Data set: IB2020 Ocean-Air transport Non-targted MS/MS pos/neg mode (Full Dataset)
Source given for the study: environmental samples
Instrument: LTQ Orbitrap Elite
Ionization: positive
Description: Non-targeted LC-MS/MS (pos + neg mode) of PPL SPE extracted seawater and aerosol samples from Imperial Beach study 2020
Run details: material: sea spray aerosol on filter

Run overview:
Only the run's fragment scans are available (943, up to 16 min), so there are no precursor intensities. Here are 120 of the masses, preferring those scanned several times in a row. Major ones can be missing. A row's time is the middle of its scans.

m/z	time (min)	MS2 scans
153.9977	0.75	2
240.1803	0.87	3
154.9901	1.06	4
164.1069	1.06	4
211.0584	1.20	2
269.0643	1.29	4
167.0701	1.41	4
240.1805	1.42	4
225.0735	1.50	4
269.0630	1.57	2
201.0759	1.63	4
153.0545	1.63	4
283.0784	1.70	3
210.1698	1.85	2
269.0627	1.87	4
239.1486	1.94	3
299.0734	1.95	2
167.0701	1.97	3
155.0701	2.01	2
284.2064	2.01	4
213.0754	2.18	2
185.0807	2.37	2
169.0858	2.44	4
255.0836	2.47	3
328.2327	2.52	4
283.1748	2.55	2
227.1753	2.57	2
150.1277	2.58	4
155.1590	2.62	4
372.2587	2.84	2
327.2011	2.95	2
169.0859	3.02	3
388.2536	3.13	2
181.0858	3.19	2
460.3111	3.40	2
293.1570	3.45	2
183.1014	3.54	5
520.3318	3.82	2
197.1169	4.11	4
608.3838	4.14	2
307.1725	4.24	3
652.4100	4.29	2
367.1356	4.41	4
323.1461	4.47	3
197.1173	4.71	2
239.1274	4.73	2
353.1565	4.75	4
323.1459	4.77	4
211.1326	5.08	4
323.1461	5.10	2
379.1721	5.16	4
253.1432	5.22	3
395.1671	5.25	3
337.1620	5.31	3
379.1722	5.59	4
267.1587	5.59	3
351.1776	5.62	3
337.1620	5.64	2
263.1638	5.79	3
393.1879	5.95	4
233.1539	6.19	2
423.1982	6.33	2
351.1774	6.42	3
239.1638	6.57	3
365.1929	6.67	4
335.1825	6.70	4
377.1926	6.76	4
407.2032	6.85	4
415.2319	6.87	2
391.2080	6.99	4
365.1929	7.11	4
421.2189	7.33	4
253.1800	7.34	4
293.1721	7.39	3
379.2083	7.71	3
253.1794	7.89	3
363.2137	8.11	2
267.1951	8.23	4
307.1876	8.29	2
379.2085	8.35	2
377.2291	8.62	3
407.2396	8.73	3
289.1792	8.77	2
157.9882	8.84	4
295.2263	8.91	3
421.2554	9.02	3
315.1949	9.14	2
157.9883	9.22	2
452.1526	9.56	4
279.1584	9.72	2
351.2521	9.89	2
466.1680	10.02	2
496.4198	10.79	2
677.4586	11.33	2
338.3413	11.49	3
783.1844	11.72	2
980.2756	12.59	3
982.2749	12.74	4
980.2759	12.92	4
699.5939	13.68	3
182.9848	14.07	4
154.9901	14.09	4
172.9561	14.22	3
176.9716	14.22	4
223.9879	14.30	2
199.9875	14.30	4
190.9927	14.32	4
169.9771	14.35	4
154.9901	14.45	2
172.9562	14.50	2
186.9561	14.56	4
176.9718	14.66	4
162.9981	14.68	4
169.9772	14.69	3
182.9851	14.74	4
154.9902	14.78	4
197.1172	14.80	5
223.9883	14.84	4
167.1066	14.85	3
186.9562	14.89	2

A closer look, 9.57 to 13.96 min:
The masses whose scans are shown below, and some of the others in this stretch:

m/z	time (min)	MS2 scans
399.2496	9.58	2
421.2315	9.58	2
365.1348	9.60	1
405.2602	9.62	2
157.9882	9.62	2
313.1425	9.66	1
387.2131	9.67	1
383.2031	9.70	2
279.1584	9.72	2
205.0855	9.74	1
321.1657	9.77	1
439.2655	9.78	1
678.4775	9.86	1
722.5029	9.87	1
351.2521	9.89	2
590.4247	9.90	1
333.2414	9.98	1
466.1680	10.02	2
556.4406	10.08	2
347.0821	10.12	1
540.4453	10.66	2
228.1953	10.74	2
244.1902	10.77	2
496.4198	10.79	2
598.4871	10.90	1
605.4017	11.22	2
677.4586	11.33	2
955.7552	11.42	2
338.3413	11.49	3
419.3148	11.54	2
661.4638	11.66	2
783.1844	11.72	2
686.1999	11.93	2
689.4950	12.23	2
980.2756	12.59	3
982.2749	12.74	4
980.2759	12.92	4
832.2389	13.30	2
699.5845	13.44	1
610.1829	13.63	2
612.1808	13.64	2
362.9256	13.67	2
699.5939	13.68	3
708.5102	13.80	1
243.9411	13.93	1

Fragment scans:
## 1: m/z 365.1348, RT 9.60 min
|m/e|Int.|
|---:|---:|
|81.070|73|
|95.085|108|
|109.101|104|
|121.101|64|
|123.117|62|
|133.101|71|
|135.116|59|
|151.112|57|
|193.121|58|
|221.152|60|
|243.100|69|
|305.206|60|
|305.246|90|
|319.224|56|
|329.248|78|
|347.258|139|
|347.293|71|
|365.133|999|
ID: Best ion formula, uncertain: C20H22NaO5+.

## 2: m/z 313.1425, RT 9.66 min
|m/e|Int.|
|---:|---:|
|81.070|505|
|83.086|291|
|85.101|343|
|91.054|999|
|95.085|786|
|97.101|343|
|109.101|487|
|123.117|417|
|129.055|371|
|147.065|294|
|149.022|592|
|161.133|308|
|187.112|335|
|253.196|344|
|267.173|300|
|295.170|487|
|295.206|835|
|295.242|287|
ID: Best ion formula, uncertain: C19H21O4+. (p = 0.87).
Chance of each structure for C19H20O4 [M+H]+:
  Benzyl butyl phthalate, CCCCOC(=O)c1ccccc1C(=O)OCc1ccccc1, p=0.21
  other, p=0.79
Peak formulas, by exact mass:
  m/z 187.112 C13H15O+
  m/z 149.022 C8H5O3+
  m/z 147.065 C6H11O4+
  m/z 129.055 C6H9O3+
  m/z 123.117 C9H15+
  m/z 109.101 C8H13+
  m/z 97.101 C7H13+
  m/z 95.085 C7H11+
  m/z 91.054 C7H7+
  m/z 85.101 C6H13+
  m/z 83.086 C6H11+
  m/z 81.070 C6H9+

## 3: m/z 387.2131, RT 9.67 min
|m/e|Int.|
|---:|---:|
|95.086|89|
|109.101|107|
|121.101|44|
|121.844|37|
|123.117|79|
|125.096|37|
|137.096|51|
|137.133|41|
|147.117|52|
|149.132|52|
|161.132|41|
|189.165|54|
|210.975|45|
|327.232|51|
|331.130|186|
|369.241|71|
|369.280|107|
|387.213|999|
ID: Best ion formula, uncertain: C21H32NaO5+.

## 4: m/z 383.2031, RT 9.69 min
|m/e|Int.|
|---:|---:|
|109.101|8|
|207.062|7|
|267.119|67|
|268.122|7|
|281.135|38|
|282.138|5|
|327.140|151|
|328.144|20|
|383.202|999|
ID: Likely Tributyl citrate, CCCCOC(=O)CC(O)(CC(=O)OCCCC)C(=O)OCCCC (C18H32O7, [M+Na]+). (p = 0.86).
Chance of each structure for C18H32O7 [M+Na]+:
  Tributyl citrate, CCCCOC(=O)CC(O)(CC(=O)OCCCC)C(=O)OCCCC, p=0.86
  tris(2-methylpropyl) 2-hydroxypropane-1,2,3-tricarboxylate, CC(C)COC(=O)CC(O)(CC(=O)OCC(C)C)C(=O)OCC(C)C, p=0.06
  other, p=0.08
Peak formulas, by exact mass:
  m/z 383.202 precursor
  m/z 327.140 C14H24NaO7+
  m/z 281.135 C13H22NaO5+
  m/z 267.119 C12H20NaO5+
  m/z 207.062 C9H12NaO4+
  m/z 109.101 C8H13+

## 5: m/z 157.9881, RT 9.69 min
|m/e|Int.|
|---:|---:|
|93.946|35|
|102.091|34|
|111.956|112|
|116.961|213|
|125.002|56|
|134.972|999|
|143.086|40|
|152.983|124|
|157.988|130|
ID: Reads as inorganic or metal-containing ion. (p = 0.80)

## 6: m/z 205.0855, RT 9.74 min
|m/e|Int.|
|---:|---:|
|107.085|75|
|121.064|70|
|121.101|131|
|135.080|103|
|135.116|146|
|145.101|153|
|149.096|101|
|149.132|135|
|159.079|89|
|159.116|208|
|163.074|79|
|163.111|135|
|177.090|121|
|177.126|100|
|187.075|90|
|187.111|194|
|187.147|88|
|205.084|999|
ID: Ion formula C12H13O3+; adduct and structure open.

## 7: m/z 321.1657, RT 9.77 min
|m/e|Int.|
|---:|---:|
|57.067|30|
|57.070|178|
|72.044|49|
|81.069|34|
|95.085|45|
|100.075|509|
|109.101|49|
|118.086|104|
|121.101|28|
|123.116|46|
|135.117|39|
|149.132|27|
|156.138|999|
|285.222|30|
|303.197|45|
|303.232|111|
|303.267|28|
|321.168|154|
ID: Best ion formula, uncertain: C16H26NaO5+. The call may need more than this one scan. Some main peaks are unassigned, so the spectrum may be mixed.

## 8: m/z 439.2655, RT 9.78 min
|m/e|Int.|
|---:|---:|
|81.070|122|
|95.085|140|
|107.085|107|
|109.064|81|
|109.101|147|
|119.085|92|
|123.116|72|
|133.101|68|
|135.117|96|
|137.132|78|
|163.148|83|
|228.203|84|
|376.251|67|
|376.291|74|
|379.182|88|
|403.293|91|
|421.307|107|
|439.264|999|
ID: Best ion formula, uncertain: C22H40NaO7+. This ion alone may not settle the call. (p = 0.55).
Peak formulas, by exact mass:
  m/z 439.264 precursor
  m/z 163.148 C12H19+
  m/z 137.132 C10H17+
  m/z 135.117 C10H15+
  m/z 133.101 C10H13+
  m/z 123.116 C9H15+
  m/z 119.085 C9H11+
  m/z 109.101 C8H13+
  m/z 109.064 C7H9O+
  m/z 107.085 C8H11+
  m/z 95.085 C7H11+
  m/z 81.070 C6H9+

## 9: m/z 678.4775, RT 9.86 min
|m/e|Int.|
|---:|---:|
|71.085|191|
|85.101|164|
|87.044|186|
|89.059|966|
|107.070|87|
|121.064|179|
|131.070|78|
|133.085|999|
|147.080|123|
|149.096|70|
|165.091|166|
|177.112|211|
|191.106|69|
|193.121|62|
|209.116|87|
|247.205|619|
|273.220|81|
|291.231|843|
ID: [M+NH4]+ of C35H64O11; a weak lead is CCCCCCCCCc1ccc(OCCOCCOCCOCCOCCOCCOCCOCCOCCOCCO)cc1 or something close to it. (p = 0.52).
Chance of each structure for C35H64O11 [M+NH4]+:
  CCCCCCCCCc1ccc(OCCOCCOCCOCCOCCOCCOCCOCCOCCOCCO)cc1, p=0.18
  CCCCCCC(C)(C)c1ccc(OCCOCCOCCOCCOCCOCCOCCOCCOCCOCCO)cc1, p=0.14
  CC(C)CC(C)CC(C)c1ccc(OCCOCCOCCOCCOCCOCCOCCOCCOCCOCCO)cc1, p=0.06
  other, p=0.62
Peak formulas, by exact mass:
  m/z 291.231 C19H31O2+
  m/z 273.220 C19H29O+
  m/z 247.205 C17H27O+
  m/z 209.116 C12H17O3+
  m/z 191.106 C12H15O2+
  m/z 177.112 C8H17O4+
  m/z 165.091 C10H13O2+
  m/z 149.096 C10H13O+
  m/z 147.080 C10H11O+
  m/z 133.085 C6H13O3+
  m/z 131.070 C6H11O3+
  m/z 121.064 C8H9O+
  m/z 107.070 C4H11O3+
  m/z 89.059 C4H9O2+
  m/z 87.044 C4H7O2+
  m/z 85.101 C6H13+
  m/z 71.085 C5H11+

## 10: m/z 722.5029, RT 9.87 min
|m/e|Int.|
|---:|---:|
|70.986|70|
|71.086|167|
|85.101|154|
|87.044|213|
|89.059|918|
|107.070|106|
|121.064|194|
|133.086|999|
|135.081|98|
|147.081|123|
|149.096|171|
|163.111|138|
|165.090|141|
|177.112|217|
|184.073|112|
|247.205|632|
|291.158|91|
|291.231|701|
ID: [M+NH4]+ of C37H68O12; a weak lead is CCCCCCCCCc1ccc(OCCOCCOCCOCCOCCOCCOCCOCCOCCOCCOCCO)cc1 or something close to it. (p = 0.52).
Chance of each structure for C37H68O12 [M+NH4]+:
  CCCCCCCCCc1ccc(OCCOCCOCCOCCOCCOCCOCCOCCOCCOCCOCCO)cc1, p=0.37
  CCCCCCC(C)(C)c1ccc(OCCOCCOCCOCCOCCOCCOCCOCCOCCOCCOCCO)cc1, p=0.11
  CCC(C)CCC(CC)c1ccc(OCCOCCOCCOCCOCCOCCOCCOCCOCCOCCOCCO)cc1, p=0.06
  other, p=0.46
Peak formulas, by exact mass:
  m/z 291.231 C19H31O2+
  m/z 291.158 C17H23O4+
  m/z 247.205 C17H27O+
  m/z 177.112 C8H17O4+
  m/z 165.090 C10H13O2+
  m/z 163.111 C11H15O+
  m/z 149.096 C10H13O+
  m/z 147.081 C10H11O+
  m/z 133.086 C6H13O3+
  m/z 121.064 C8H9O+
  m/z 107.070 C4H11O3+
  m/z 89.059 C4H9O2+
  m/z 87.044 C4H7O2+
  m/z 85.101 C6H13+
  m/z 71.086 C5H11+

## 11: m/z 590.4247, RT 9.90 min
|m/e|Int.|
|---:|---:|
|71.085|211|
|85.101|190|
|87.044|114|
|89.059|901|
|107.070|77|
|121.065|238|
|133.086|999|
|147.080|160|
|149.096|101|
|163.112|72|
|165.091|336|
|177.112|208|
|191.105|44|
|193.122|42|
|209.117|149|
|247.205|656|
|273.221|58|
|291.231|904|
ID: [M+NH4]+ of C31H56O9; a weak lead is CCCCCCCCCc1ccc(OCCOCCOCCOCCOCCOCCOCCOCCO)cc1 or something close to it. (p = 0.52). Class: Phenol ethers.
Chance of each structure for C31H56O9 [M+NH4]+:
  CCCCCCCCCc1ccc(OCCOCCOCCOCCOCCOCCOCCOCCO)cc1, p=0.30
  CCCCCCC(C)(C)c1ccc(OCCOCCOCCOCCOCCOCCOCCOCCO)cc1, p=0.20
  other, p=0.50
Peak formulas, by exact mass:
  m/z 291.231 C19H31O2+
  m/z 273.221 C19H29O+
  m/z 247.205 C17H27O+
  m/z 209.117 C12H17O3+
  m/z 193.122 C12H17O2+
  m/z 191.105 C12H15O2+
  m/z 165.091 C10H13O2+
  m/z 163.112 C11H15O+
  m/z 149.096 C10H13O+
  m/z 147.080 C10H11O+
  m/z 121.065 C8H9O+
  m/z 107.070 C4H11O3+
  m/z 87.044 C4H7O2+
  m/z 85.101 C6H13+
  m/z 71.085 C5H11+

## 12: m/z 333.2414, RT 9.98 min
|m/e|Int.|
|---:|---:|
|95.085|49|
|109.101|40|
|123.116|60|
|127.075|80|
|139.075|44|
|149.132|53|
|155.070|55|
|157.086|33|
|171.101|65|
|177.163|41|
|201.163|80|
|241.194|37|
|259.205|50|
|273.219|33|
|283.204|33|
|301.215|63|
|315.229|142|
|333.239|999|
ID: Losses from the precursor: H2O to 315.229, CH4O to 301.215, C2H4O2 to 273.219. By mass alone: 171.101 C9H15O3+, 157.086 C8H13O3+, 155.070 C8H11O3+, 149.132 C11H17+, 139.075 C8H11O2+, 127.075 C7H11O2+, 123.116 C9H15+, 109.101 C8H13+, 95.085 C7H11+.

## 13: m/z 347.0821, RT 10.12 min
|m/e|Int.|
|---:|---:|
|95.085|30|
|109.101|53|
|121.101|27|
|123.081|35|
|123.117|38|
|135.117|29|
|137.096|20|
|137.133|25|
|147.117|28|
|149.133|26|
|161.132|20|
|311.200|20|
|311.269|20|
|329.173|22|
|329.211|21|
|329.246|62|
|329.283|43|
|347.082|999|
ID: By mass alone: 135.117 C10H15+, 123.117 C9H15+, 121.101 C9H13+, 109.101 C8H13+, 95.085 C7H11+.

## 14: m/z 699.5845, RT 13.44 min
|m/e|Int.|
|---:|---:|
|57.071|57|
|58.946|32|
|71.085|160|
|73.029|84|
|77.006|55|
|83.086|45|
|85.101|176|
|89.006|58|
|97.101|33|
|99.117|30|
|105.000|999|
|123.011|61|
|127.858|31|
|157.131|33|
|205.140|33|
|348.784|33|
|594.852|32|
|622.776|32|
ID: By mass alone: 85.101 C6H13+, 73.029 C3H5O2+, 71.085 C5H11+.

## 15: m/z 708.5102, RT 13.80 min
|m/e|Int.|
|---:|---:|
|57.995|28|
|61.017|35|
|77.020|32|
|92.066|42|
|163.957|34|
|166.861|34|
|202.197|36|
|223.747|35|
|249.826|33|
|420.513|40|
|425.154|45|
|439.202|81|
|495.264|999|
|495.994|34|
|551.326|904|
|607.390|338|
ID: Formula candidates: C44H71NO4P+, score 0.22.

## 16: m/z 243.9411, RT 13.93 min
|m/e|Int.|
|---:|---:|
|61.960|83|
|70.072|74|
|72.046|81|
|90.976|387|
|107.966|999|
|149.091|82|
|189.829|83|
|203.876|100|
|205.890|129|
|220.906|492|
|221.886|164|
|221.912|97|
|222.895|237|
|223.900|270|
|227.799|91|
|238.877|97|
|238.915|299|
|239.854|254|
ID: Reads as inorganic or metal-containing ion. (p = 0.80)

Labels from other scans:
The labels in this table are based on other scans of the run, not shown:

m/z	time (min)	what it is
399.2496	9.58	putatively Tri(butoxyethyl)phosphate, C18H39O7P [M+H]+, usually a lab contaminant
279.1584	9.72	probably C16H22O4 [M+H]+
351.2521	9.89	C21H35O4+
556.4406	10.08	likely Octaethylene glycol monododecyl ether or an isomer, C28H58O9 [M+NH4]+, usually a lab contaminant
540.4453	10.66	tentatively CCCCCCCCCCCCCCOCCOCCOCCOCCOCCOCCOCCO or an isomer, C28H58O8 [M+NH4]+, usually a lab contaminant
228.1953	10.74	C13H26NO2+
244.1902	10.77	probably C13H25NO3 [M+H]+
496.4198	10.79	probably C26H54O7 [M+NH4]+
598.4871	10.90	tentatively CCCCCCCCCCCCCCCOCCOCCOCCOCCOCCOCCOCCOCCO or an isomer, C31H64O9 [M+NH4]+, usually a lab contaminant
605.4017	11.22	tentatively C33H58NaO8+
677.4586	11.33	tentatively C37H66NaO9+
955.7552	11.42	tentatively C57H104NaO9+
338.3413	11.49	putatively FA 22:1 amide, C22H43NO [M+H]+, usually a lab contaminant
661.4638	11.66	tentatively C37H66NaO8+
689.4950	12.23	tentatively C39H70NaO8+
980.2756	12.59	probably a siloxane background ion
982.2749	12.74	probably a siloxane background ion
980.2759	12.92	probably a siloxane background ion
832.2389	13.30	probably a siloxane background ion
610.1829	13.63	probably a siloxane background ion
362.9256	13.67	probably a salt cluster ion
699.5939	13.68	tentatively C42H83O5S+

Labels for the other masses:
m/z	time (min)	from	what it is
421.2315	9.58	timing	probably [M+Na]+ of the molecule that gives 399.2496 (putatively Tri(butoxyethyl)phosphate), usually a lab contaminant
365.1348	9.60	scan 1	tentatively C20H22NaO5+
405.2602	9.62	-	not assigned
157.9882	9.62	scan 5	probably an inorganic or metal-containing ion
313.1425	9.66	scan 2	tentatively C19H21O4+
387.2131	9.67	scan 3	tentatively C21H32NaO5+
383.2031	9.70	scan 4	likely Tributyl citrate, C18H32O7 [M+Na]+, usually a lab contaminant
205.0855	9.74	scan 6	probably C12H13O3+
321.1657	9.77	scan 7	tentatively C16H26NaO5+ (the spectrum may be mixed)
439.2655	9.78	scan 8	tentatively C22H40NaO7+
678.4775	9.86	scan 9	tentatively CCCCCCCCCc1ccc(OCCOCCOCCOCCOCCOCCOCCOCCOCCOCCO)cc1 or an isomer, C35H64O11 [M+NH4]+, usually a lab contaminant
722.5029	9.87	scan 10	tentatively CCCCCCCCCc1ccc(OCCOCCOCCOCCOCCOCCOCCOCCOCCOCCOCCO)cc1 or an isomer, C37H68O12 [M+NH4]+, usually a lab contaminant
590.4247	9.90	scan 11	tentatively CCCCCCCCCc1ccc(OCCOCCOCCOCCOCCOCCOCCOCCO)cc1 or an isomer, C31H56O9 [M+NH4]+, usually a lab contaminant
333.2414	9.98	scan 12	not assigned
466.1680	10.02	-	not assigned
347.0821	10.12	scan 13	not assigned
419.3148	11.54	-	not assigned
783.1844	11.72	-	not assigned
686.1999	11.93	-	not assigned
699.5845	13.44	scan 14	not assigned
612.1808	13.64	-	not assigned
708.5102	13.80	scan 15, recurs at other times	not assigned (perhaps background, or a peak's tail)
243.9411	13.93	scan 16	probably an inorganic or metal-containing ion

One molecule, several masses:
- At 9.58 min, 2 masses probably come from one molecule, putatively Tri(butoxyethyl)phosphate (C18H39O7P), usually a lab contaminant: 399.2496 [M+H]+ and 421.2315 [M+Na]+.